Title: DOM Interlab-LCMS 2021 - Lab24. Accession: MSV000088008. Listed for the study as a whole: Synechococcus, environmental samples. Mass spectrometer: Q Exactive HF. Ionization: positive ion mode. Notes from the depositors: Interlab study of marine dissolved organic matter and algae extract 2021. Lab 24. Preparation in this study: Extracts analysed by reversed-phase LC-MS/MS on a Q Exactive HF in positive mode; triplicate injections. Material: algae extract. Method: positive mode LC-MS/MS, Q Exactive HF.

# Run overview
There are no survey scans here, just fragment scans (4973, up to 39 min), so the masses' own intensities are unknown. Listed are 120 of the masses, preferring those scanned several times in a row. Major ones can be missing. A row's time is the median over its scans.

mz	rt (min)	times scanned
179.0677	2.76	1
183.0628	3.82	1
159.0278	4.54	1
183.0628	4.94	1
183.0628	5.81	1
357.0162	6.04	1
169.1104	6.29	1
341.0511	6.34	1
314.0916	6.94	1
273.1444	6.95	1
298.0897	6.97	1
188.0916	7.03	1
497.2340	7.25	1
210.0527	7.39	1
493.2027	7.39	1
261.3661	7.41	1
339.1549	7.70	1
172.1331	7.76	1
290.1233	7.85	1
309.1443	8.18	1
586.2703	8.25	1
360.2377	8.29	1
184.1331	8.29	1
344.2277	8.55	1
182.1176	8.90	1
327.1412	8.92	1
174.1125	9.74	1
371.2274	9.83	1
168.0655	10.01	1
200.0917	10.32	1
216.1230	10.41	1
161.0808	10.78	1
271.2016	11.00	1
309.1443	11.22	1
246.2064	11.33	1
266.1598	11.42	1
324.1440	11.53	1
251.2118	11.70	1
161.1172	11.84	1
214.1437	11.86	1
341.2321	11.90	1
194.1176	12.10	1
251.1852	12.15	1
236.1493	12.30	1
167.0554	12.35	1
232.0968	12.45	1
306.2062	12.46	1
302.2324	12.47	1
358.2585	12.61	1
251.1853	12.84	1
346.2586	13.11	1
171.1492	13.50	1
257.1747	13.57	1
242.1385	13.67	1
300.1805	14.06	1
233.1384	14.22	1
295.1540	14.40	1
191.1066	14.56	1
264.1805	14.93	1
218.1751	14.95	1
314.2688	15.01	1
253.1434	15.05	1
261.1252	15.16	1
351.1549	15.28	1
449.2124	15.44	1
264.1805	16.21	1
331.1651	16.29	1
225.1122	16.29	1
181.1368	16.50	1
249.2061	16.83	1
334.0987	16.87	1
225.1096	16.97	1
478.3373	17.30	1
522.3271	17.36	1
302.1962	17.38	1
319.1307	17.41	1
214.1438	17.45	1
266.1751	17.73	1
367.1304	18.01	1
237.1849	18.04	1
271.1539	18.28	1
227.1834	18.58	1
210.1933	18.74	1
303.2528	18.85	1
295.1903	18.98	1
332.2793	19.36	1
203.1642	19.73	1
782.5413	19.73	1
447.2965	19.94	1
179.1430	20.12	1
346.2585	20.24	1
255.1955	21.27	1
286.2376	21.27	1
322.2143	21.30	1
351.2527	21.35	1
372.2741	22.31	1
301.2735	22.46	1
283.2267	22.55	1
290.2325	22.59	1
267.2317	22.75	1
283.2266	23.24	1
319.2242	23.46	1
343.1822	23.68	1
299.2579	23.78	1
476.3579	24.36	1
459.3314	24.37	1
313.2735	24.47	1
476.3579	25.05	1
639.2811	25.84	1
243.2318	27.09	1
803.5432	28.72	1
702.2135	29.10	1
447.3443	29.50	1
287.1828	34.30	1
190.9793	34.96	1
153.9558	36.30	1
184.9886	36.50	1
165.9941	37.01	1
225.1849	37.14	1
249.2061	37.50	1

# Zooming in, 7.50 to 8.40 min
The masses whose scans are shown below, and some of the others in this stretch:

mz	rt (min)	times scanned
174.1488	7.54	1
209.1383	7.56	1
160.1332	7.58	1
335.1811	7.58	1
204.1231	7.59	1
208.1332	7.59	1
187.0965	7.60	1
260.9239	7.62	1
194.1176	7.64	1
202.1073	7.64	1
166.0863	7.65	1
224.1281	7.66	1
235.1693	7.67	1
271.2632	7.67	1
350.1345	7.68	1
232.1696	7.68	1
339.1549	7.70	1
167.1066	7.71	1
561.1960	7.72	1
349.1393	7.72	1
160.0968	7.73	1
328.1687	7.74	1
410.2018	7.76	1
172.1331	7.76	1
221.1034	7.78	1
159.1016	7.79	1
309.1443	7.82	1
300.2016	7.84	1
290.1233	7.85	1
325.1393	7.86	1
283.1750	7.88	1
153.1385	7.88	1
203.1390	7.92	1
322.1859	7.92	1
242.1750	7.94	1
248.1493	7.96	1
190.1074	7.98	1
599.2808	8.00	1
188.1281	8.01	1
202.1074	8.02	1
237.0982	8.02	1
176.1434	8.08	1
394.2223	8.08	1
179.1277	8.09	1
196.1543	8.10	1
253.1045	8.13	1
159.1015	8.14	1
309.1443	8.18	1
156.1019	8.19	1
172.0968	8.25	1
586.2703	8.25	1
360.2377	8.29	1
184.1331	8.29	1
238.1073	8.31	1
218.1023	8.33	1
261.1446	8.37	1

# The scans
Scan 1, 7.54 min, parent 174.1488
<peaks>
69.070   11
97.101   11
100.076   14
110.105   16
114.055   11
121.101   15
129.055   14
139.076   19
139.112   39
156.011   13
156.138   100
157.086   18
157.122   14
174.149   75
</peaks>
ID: Composition C9H20NO2+; not identified further. Confidence 1.00.
Peak assignments:
m/z 174.149 C9H20NO2+ precursor
m/z 157.122 C9H17O2+ (NH3 lost)
m/z 156.138 C9H18NO+ (H2O lost)
m/z 139.112 C9H15O+ (H2O + NH3 lost)
m/z 100.076 C5H10NO+ (C4H10O lost)
m/z 97.101 C7H13+ (C2H7NO2 lost)
m/z 69.070 C5H9+ (C4H11NO2 lost)

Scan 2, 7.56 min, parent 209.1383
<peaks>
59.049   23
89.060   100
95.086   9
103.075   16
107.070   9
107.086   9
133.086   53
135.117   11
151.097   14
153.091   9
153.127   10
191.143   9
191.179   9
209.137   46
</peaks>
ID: Likely formula C9H20O5 ([M+H]+, ion C9H21O5+). Confidence 0.99.
Peak assignments:
m/z 209.137 C9H21O5+ precursor
m/z 151.097 C6H15O4+ (C3H6O lost)
m/z 133.086 C6H13O3+ (C3H8O2 lost)
m/z 107.086 C8H11+
m/z 107.070 C4H11O3+ (C5H10O2 lost)
m/z 103.075 C5H11O2+ (C4H10O3 lost)
m/z 95.086 C7H11+
m/z 89.060 C4H9O2+ (C5H12O3 lost)
m/z 59.049 C3H7O+ (C6H14O4 lost)

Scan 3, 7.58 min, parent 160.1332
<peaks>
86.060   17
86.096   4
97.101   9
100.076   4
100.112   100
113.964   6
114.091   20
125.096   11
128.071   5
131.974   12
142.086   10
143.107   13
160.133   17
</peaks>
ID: Composition C8H18NO2+; not identified further. Confidence 1.00.
Peak assignments:
m/z 160.133 C8H18NO2+ precursor
m/z 143.107 C8H15O2+ (NH3 lost)
m/z 125.096 C8H13O+ (H2O + NH3 lost)
m/z 114.091 C6H12NO+ (C2H6O lost)
m/z 100.112 C6H14N+ (C2H4O2 lost)
m/z 100.076 C5H10NO+ (C3H8O lost)
m/z 97.101 C7H13+ (CH5NO2 lost)
m/z 86.096 C5H12N+ (C3H6O2 lost)
m/z 86.060 C4H8NO+ (C4H10O lost)

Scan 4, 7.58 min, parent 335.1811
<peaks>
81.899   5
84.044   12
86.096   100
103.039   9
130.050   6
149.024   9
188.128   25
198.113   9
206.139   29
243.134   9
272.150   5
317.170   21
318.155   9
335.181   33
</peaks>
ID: Likely formula C14H26N2O7 ([M+H]+, ion C14H27N2O7+). Confidence 0.99.
Peak assignments:
m/z 335.181 C14H27N2O7+ precursor
m/z 318.155 C14H24NO7+ (NH3 lost)
m/z 317.170 C14H25N2O6+ (H2O lost)
m/z 272.150 C13H22NO5+ (CH5NO2 lost)
m/z 243.134 C11H19N2O4+ (C3H8O3 lost)
m/z 206.139 C9H20NO4+ (C5H7NO3 lost)
m/z 198.113 C10H16NO3+ (C4H11NO4 lost)
m/z 188.128 C9H18NO3+ (C5H9NO4 lost)
m/z 149.024 C8H5O3+
m/z 130.050 C5H8NO3+
m/z 103.039 C4H7O3+
m/z 86.096 C5H12N+
m/z 84.044 C4H6NO+

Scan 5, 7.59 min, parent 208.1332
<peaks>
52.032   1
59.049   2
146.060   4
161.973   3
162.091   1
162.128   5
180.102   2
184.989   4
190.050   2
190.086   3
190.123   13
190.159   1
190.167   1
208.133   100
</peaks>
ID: Composition C12H18NO2+; not identified further. Confidence 0.99.
Peak assignments:
m/z 208.133 C12H18NO2+ precursor
m/z 190.123 C12H16NO+ (H2O lost)
m/z 180.102 C10H14NO2+ (C2H4 lost)
m/z 162.128 C11H16N+ (CH2O2 lost)
m/z 162.091 C10H12NO+ (C2H6O lost)
m/z 146.060 C9H8NO+
m/z 59.049 C3H7O+ (C9H11NO lost)

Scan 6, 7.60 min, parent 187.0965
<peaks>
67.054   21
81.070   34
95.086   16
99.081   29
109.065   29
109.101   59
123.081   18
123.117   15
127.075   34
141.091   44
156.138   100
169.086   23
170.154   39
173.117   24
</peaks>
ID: Likely formula C9H14O4 ([M+H]+, ion C9H15O4+). Confidence 0.91.
Peak assignments:
m/z 169.086 C9H13O3+ (H2O lost)
m/z 141.091 C8H13O2+ (CH2O2 lost)
m/z 127.075 C7H11O2+ (C2H4O2 lost)
m/z 123.081 C8H11O+ (CH2O2 + H2O lost)
m/z 109.101 C8H13+ (CH2O4 lost)
m/z 109.065 C7H9O+ (C2H6O3 lost)
m/z 99.081 C6H11O+ (C3H4O3 lost)
m/z 95.086 C7H11+ (C2H4O4 lost)
m/z 81.070 C6H9+ (C3H6O4 lost)
m/z 67.054 C5H7+ (C4H8O4 lost)

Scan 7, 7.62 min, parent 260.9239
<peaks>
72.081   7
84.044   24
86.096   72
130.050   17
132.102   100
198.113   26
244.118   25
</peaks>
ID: No annotation.

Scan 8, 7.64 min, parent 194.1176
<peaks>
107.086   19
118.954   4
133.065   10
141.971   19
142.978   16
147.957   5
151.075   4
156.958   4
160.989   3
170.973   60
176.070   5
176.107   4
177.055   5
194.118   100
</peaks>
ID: Ion formula probably C11H16NO2+.

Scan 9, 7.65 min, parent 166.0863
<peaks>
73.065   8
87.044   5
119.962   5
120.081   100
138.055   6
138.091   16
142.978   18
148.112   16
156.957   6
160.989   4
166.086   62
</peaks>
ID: Composition C9H12NO2+; not identified further. Confidence 1.00.
Peak assignments:
m/z 166.086 C9H12NO2+ precursor
m/z 138.091 C8H12NO+ (CO lost)
m/z 138.055 C7H8NO2+ (C2H4 lost)
m/z 120.081 C8H10N+ (CH2O2 lost)
m/z 87.044 C4H7O2+ (C5H5N lost)
m/z 73.065 C4H9O+ (C5H3NO lost)

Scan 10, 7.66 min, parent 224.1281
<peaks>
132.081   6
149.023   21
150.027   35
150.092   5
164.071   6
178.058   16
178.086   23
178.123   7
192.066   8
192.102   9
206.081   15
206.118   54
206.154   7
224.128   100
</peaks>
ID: Composition C12H18NO3+; not identified further. Confidence 1.00.
Peak assignments:
m/z 224.128 C12H18NO3+ precursor
m/z 206.118 C12H16NO2+ (H2O lost)
m/z 192.102 C11H14NO2+ (CH4O lost)
m/z 178.123 C11H16NO+ (CH2O2 lost)
m/z 178.086 C10H12NO2+ (C2H6O lost)
m/z 164.071 C9H10NO2+ (C3H8O lost)
m/z 150.092 C9H12NO+ (C3H6O2 lost)
m/z 132.081 C9H10N+ (C3H8O3 lost)

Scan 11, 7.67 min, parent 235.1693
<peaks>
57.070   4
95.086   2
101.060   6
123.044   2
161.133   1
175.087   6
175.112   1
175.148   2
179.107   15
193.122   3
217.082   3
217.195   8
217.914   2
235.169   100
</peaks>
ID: Likely formula C15H22O2 ([M+H]+, ion C15H23O2+). Confidence 0.94.
Peak assignments:
m/z 235.169 C15H23O2+ precursor
m/z 193.122 C12H17O2+ (C3H6 lost)
m/z 179.107 C11H15O2+ (C4H8 lost)
m/z 175.148 C13H19+ (C2H4O2 lost)
m/z 175.112 C12H15O+ (C3H8O lost)
m/z 161.133 C12H17+ (C3H6O2 lost)
m/z 123.044 C7H7O2+ (C8H16 lost)
m/z 101.060 C5H9O2+ (C10H14 lost)
m/z 95.086 C7H11+ (C8H12O2 lost)
m/z 57.070 C4H9+ (C11H14O2 lost)

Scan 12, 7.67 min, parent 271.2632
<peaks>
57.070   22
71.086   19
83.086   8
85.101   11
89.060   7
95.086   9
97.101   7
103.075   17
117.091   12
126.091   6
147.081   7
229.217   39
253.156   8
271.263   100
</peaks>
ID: Likely formula C17H34O2 ([M+H]+, ion C17H35O2+). Confidence 0.91.
Peak assignments:
m/z 271.263 C17H35O2+ precursor
m/z 229.217 C14H29O2+ (C3H6 lost)
m/z 117.091 C6H13O2+ (C11H22 lost)
m/z 103.075 C5H11O2+ (C12H24 lost)
m/z 97.101 C7H13+ (C10H22O2 lost)
m/z 95.086 C7H11+
m/z 85.101 C6H13+ (C11H22O2 lost)
m/z 83.086 C6H11+ (C11H24O2 lost)
m/z 71.086 C5H11+
m/z 57.070 C4H9+
Possible structures for C17H34O2 [M+H]+ (probability):
Isopropyl myristate, CCCCCCCCCCCCCC(=O)OC(C)C (0.19)
Propyl tetradecanoate, CCCCCCCCCCCCCC(=O)OCCC (0.06)
not listed (0.75)

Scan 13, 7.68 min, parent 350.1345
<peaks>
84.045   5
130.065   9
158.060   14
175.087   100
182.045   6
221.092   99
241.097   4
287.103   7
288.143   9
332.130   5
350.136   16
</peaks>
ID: Likely formula C16H19N3O6 ([M+H]+, ion C16H20N3O6+). Confidence 0.98.
Peak assignments:
m/z 350.136 C16H20N3O6+ precursor
m/z 287.103 C15H15N2O4+ (CH5NO2 lost)
m/z 241.097 C14H13N2O2+ (C2H7NO4 lost)
m/z 221.092 C11H13N2O3+ (C5H7NO3 lost)
m/z 182.045 C8H8NO4+ (C8H12N2O2 lost)
m/z 175.087 C10H11N2O+ (C6H9NO5 lost)
m/z 158.060 C10H8NO+ (C6H12N2O5 lost)
m/z 130.065 C9H8N+
m/z 84.045 C4H6NO+
Possible structures for C16H19N3O6 [M+H]+ (probability):
NC(CCC(=O)NC(CC1C(O)=Nc2ccccc21)C(=O)O)C(=O)O (in silico) (0.12)
NC(CCC(=O)NC(Cc1c[nH]c2ccc(O)cc12)C(=O)O)C(=O)O (0.04)
not listed (0.84)

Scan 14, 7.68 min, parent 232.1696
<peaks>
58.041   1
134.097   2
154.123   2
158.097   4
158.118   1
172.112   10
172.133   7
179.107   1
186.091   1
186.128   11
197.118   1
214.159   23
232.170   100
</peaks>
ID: Composition C15H22NO+; not identified further. Confidence 0.99.
Peak assignments:
m/z 232.170 C15H22NO+ precursor
m/z 214.159 C15H20N+ (H2O lost)
m/z 186.128 C13H16N+ (C2H6O lost)
m/z 172.112 C12H14N+ (C3H8O lost)
m/z 158.097 C11H12N+ (C4H10O lost)
m/z 154.123 C9H16NO+ (C6H6 lost)
m/z 134.097 C9H12N+ (C6H10O lost)

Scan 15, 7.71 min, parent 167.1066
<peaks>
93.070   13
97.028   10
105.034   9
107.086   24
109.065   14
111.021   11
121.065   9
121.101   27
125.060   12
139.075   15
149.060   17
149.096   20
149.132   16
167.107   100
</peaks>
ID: Composition C10H15O2+; not identified further. Possibly formed in the source. Confidence 1.00.
Peak assignments:
m/z 167.107 C10H15O2+ precursor
m/z 149.096 C10H13O+ (H2O lost)
m/z 139.075 C8H11O2+ (C2H4 lost)
m/z 125.060 C7H9O2+ (C3H6 lost)
m/z 121.065 C8H9O+ (C2H6O lost)
m/z 109.065 C7H9O+ (C3H6O lost)
m/z 107.086 C8H11+ (C2H4O2 lost)
m/z 105.034 C7H5O+
m/z 97.028 C5H5O2+ (C5H10 lost)
m/z 93.070 C7H9+ (C3H6O2 lost)

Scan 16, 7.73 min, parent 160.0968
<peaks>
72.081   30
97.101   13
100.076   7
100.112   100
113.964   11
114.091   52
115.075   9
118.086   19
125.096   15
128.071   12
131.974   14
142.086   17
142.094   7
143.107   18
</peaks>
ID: Likely formula C7H13NO3 ([M+H]+, ion C7H14NO3+). Confidence 0.99.
Peak assignments:
m/z 142.086 C7H12NO2+ (H2O lost)
m/z 128.071 C6H10NO2+ (CH4O lost)
m/z 118.086 C5H12NO2+ (C2H2O lost)
m/z 115.075 C6H11O2+ (CH3NO lost)
m/z 114.091 C6H12NO+ (CH2O2 lost)
m/z 100.076 C5H10NO+ (C2H4O2 lost)
m/z 72.081 C4H10N+ (C3H4O3 lost)

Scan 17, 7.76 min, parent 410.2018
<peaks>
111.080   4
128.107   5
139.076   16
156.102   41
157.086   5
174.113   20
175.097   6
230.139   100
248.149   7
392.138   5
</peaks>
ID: Likely formula C17H31NO10 ([M+H]+, ion C17H32NO10+). Confidence 0.91.
Peak assignments:
m/z 248.149 C11H22NO5+ (C6H10O5 lost)
m/z 230.139 C11H20NO4+ (C6H12O6 lost)
m/z 175.097 C8H15O4+
m/z 174.113 C8H16NO3+
m/z 157.086 C8H13O3+
m/z 156.102 C8H14NO2+
m/z 139.076 C8H11O2+
m/z 128.107 C7H14NO+
m/z 111.080 C7H11O+

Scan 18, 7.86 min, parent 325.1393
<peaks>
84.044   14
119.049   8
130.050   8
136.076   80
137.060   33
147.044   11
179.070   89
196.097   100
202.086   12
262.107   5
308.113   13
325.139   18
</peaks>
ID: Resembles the [M+H]+ spectrum of Glutamyltyrosine (NC(CCC(=O)NC(Cc1ccc(O)cc1)C(=O)O)C(=O)O, m/z 311.1238); the precursor differs by +CH2. Likely C15H20N2O6, observed as [M+H]+. Suggests one more CH2 (methylated form or homolog).
Peak assignments:
m/z 325.139 C15H21N2O6+ precursor
m/z 308.113 C15H18NO6+ (NH3 lost)
m/z 262.107 C14H16NO4+ (CH5NO2 lost)
m/z 202.086 C12H12NO2+ (C3H9NO4 lost)
m/z 196.097 C10H14NO3+ (C5H7NO3 lost)
m/z 179.070 C10H11O3+ (C5H10N2O3 lost)
m/z 147.044 C9H7O2+ (C6H14N2O4 lost)
m/z 137.060 C8H9O2+ (C7H12N2O4 lost)
m/z 136.076 C8H10NO+ (C7H11NO5 lost)
m/z 130.050 C5H8NO3+ (C10H13NO3 lost)
m/z 119.049 C8H7O+
m/z 84.044 C4H6NO+

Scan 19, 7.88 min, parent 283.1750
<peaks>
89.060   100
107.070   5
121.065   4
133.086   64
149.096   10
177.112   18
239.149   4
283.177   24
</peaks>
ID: Hexaethylene glycol, C12H26O7, [M+H]+, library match (level 2). SMILES OCCOCCOCCOCCOCCOCCO.
Peak assignments:
m/z 283.177 C12H27O7+ precursor
m/z 239.149 C10H23O6+ (C2H4O lost)
m/z 177.112 C8H17O4+ (C4H10O3 lost)
m/z 133.086 C6H13O3+ (C6H14O4 lost)
m/z 89.060 C4H9O2+ (C8H18O5 lost)

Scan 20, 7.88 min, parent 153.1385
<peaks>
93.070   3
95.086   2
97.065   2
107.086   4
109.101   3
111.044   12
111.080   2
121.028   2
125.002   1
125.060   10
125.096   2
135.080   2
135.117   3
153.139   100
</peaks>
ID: Ion formula probably C9H17N2+. This spectrum alone may not be enough to confirm it.

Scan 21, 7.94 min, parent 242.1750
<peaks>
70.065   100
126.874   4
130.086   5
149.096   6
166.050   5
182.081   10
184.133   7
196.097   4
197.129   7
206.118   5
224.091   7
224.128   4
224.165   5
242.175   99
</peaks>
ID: Likely formula C13H23NO3 ([M+H]+, ion C13H24NO3+). Confidence 0.70.
Peak assignments:
m/z 242.175 C13H24NO3+ precursor
m/z 224.165 C13H22NO2+ (H2O lost)
m/z 184.133 C10H18NO2+ (C3H6O lost)
m/z 149.096 C10H13O+
m/z 130.086 C6H12NO2+ (C7H12O lost)
m/z 70.065 C4H8N+ (C9H16O3 lost)

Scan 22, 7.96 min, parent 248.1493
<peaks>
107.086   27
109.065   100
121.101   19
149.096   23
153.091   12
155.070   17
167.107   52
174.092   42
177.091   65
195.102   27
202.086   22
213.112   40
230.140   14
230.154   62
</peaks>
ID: Likely formula C11H18O5 ([M+NH4]+, ion C11H22NO5+). Confidence 0.89.
Peak assignments:
m/z 230.140 C11H20NO4+ (H2O lost)
m/z 213.112 C11H17O4+ (H2O + NH3 lost)
m/z 195.102 C11H15O3+ (2 H2O + NH3 lost)
m/z 177.091 C11H13O2+
m/z 167.107 C10H15O2+
m/z 155.070 C8H11O3+
m/z 153.091 C9H13O2+
m/z 149.096 C10H13O+
m/z 109.065 C7H9O+
m/z 107.086 C8H11+

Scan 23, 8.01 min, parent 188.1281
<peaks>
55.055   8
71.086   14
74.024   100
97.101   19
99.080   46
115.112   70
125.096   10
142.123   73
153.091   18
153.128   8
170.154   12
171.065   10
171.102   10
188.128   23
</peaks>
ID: [M+H]+ of C9H17NO3; best candidate, uncertain: 2-amino-4-oxononanoic acid, CCCCCC(=O)CC(N)C(=O)O. Confidence 0.51.
Peak assignments:
m/z 188.128 C9H18NO3+ precursor
m/z 171.102 C9H15O3+ (NH3 lost)
m/z 153.091 C9H13O2+ (H2O + NH3 lost)
m/z 142.123 C8H16NO+ (CH2O2 lost)
m/z 125.096 C8H13O+ (CH5NO2 lost)
m/z 115.112 C7H15O+ (C2H3NO2 lost)
m/z 99.080 C6H11O+ (C3H7NO2 lost)
m/z 97.101 C7H13+ (C2H5NO3 lost)
m/z 74.024 C2H4NO2+ (C7H14O lost)
m/z 71.086 C5H11+ (C4H7NO3 lost)
m/z 55.055 C4H7+ (C5H11NO3 lost)
Possible structures for C9H17NO3 [M+H]+ (probability):
2-amino-4-oxononanoic acid, CCCCCC(=O)CC(N)C(=O)O (0.51)
not listed (0.49)

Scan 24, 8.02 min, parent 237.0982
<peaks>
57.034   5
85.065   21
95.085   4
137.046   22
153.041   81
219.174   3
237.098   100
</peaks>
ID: Likely formula C10H12N4O3 ([M+H]+, ion C10H13N4O3+). Confidence 0.72.
Peak assignments:
m/z 237.098 C10H13N4O3+ precursor
m/z 153.041 C5H5N4O2+ (C5H8O lost)
m/z 137.046 C5H5N4O+ (C5H8O2 lost)
m/z 95.085 C7H11+ (C3H2N4O3 lost)
m/z 85.065 C5H9O+ (C5H4N4O2 lost)
m/z 57.034 C3H5O+ (C7H8N4O2 lost)

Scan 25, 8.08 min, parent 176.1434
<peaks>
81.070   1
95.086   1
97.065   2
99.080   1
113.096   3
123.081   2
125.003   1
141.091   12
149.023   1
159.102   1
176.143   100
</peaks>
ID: Low-mass fragments fit 95.086 C7H11+.

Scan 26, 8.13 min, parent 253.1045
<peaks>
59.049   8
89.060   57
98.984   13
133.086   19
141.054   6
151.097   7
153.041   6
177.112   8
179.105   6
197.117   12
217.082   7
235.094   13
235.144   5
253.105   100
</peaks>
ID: Ion formula probably C11H18NaO5+. Another ion of the same compound would help confirm this. Confidence 0.82.
Peak assignments:
m/z 253.105 C11H18NaO5+ precursor
m/z 235.094 C11H16NaO4+ (H2O lost)
m/z 179.105 C9H16NaO2+ (C2H2O3 lost)
m/z 177.112 C8H17O4+ (C3HNaO lost)
m/z 151.097 C6H15O4+ (C5H3NaO lost)
m/z 141.054 C7H9O3+ (C4H9NaO2 lost)
m/z 133.086 C6H13O3+ (C5H5NaO2 lost)
m/z 89.060 C4H9O2+ (C7H9NaO3 lost)
m/z 59.049 C3H7O+ (C8H11NaO4 lost)

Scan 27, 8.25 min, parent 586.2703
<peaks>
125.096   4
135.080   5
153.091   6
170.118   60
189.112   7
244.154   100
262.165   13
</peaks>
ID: Precursor loses C12H20O10 to 262.165. Formula candidates: C24H44NO15+, score 0.88. If C24H44NO15+: peaks explained: 262.165 C12H24NO5+, 244.154 C12H22NO4+, 189.112 C9H17O4+, 170.118 C9H16NO2+, 153.091 C9H13O2+, 135.080 C9H11O+, 125.096 C8H13O+.

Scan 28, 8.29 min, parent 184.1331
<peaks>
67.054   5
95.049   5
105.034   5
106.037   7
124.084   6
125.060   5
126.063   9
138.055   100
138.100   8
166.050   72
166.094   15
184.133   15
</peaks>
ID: Composition C10H18NO2+; not identified further. Much of the strong signal is not assigned to this ion.

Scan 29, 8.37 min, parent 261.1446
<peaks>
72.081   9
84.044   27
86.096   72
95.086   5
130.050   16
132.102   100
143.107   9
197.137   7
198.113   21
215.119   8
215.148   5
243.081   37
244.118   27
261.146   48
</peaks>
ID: [M+H]+ of C11H20N2O5; a weak lead is gamma-Glutamylleucine, CC(C)CC(NC(=O)CCC(N)C(=O)O)C(=O)O or something close to it. Confidence 0.55.
Peak assignments:
m/z 261.146 C11H21N2O5+ precursor
m/z 244.118 C11H18NO5+ (NH3 lost)
m/z 198.113 C10H16NO3+ (CH5NO2 lost)
m/z 143.107 C8H15O2+ (C3H6N2O3 lost)
m/z 132.102 C6H14NO2+ (C5H7NO3 lost)
m/z 130.050 C5H8NO3+ (C6H13NO2 lost)
m/z 95.086 C7H11+ (C4H10N2O5 lost)
m/z 86.096 C5H12N+ (C6H9NO5 lost)
m/z 84.044 C4H6NO+ (C7H15NO4 lost)
m/z 72.081 C4H10N+ (C7H11NO5 lost)

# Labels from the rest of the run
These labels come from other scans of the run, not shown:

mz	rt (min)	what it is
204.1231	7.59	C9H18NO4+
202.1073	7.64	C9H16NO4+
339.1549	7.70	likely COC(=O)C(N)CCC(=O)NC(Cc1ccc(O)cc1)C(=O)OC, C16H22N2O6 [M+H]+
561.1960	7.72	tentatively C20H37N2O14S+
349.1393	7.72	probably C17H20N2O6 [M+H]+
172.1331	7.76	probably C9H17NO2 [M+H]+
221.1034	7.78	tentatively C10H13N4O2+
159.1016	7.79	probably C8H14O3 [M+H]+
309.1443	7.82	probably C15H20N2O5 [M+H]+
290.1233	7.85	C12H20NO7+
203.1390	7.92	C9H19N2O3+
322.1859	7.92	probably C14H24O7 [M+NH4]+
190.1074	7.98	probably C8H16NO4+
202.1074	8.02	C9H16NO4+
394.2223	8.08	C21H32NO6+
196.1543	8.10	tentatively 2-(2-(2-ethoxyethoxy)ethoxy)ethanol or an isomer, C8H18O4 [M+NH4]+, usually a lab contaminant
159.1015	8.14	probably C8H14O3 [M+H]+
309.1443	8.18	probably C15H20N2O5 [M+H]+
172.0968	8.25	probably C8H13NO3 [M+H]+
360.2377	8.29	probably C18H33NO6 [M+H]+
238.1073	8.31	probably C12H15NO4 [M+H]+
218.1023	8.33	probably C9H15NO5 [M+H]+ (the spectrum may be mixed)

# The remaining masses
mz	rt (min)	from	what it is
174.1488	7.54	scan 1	C9H20NO2+
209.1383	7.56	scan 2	probably C9H20O5 [M+H]+
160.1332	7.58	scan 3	C8H18NO2+
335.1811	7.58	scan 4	probably C14H26N2O7 [M+H]+
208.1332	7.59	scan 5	C12H18NO2+
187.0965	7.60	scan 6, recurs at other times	probably C9H14O4 [M+H]+ (perhaps background, or a peak's tail)
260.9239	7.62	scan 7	unassigned
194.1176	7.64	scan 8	tentatively C11H16NO2+
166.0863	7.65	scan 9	C9H12NO2+
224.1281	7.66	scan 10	C12H18NO3+
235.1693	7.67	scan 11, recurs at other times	probably C15H22O2 [M+H]+ (perhaps background, or a peak's tail)
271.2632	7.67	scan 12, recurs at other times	probably C17H34O2 [M+H]+ (perhaps background, or a peak's tail)
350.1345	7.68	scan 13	probably C16H19N3O6 [M+H]+
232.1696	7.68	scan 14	C15H22NO+
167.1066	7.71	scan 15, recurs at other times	C10H15O2+ (perhaps background, or a peak's tail)
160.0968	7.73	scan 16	probably C7H13NO3 [M+H]+
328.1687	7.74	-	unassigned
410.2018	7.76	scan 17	probably C17H31NO10 [M+H]+
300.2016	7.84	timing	probably [M+NH4]+ of the molecule that gives 283.1750 (putatively Hexaethylene glycol), usually a lab contaminant
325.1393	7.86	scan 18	probably C15H20N2O6 [M+H]+
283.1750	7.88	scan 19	putatively Hexaethylene glycol, C12H26O7 [M+H]+, usually a lab contaminant
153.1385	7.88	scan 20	tentatively C9H17N2+
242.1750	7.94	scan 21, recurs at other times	probably C13H23NO3 [M+H]+ (perhaps background, or a peak's tail)
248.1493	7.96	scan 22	probably C11H18O5 [M+NH4]+
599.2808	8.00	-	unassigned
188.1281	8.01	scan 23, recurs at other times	tentatively 2-amino-4-oxononanoic acid, C9H17NO3 [M+H]+ (perhaps background, or a peak's tail)
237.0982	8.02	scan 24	probably C10H12N4O3 [M+H]+
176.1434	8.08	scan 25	unassigned
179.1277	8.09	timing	probably [M+H]+ of the molecule that gives 196.1543 (tentatively 2-(2-(2-ethoxyethoxy)ethoxy)ethanol or an isomer), usually a lab contaminant
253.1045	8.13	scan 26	tentatively C11H18NaO5+
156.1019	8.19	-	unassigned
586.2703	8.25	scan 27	unassigned
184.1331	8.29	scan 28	probably C10H18NO2+ (the spectrum may be mixed)
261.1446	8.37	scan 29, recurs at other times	tentatively gamma-Glutamylleucine or an isomer, C11H20N2O5 [M+H]+ (perhaps background, or a peak's tail)

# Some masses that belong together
- At 7.88 min, 2 masses probably come from one molecule, putatively Hexaethylene glycol (C12H26O7), usually a lab contaminant: 283.1750 [M+H]+ and 300.2016 [M+NH4]+.
- At 8.10 min, 2 masses probably come from one molecule, tentatively 2-(2-(2-ethoxyethoxy)ethoxy)ethanol or an isomer (C8H18O4), usually a lab contaminant: 196.1543 [M+NH4]+ and 179.1277 [M+H]+.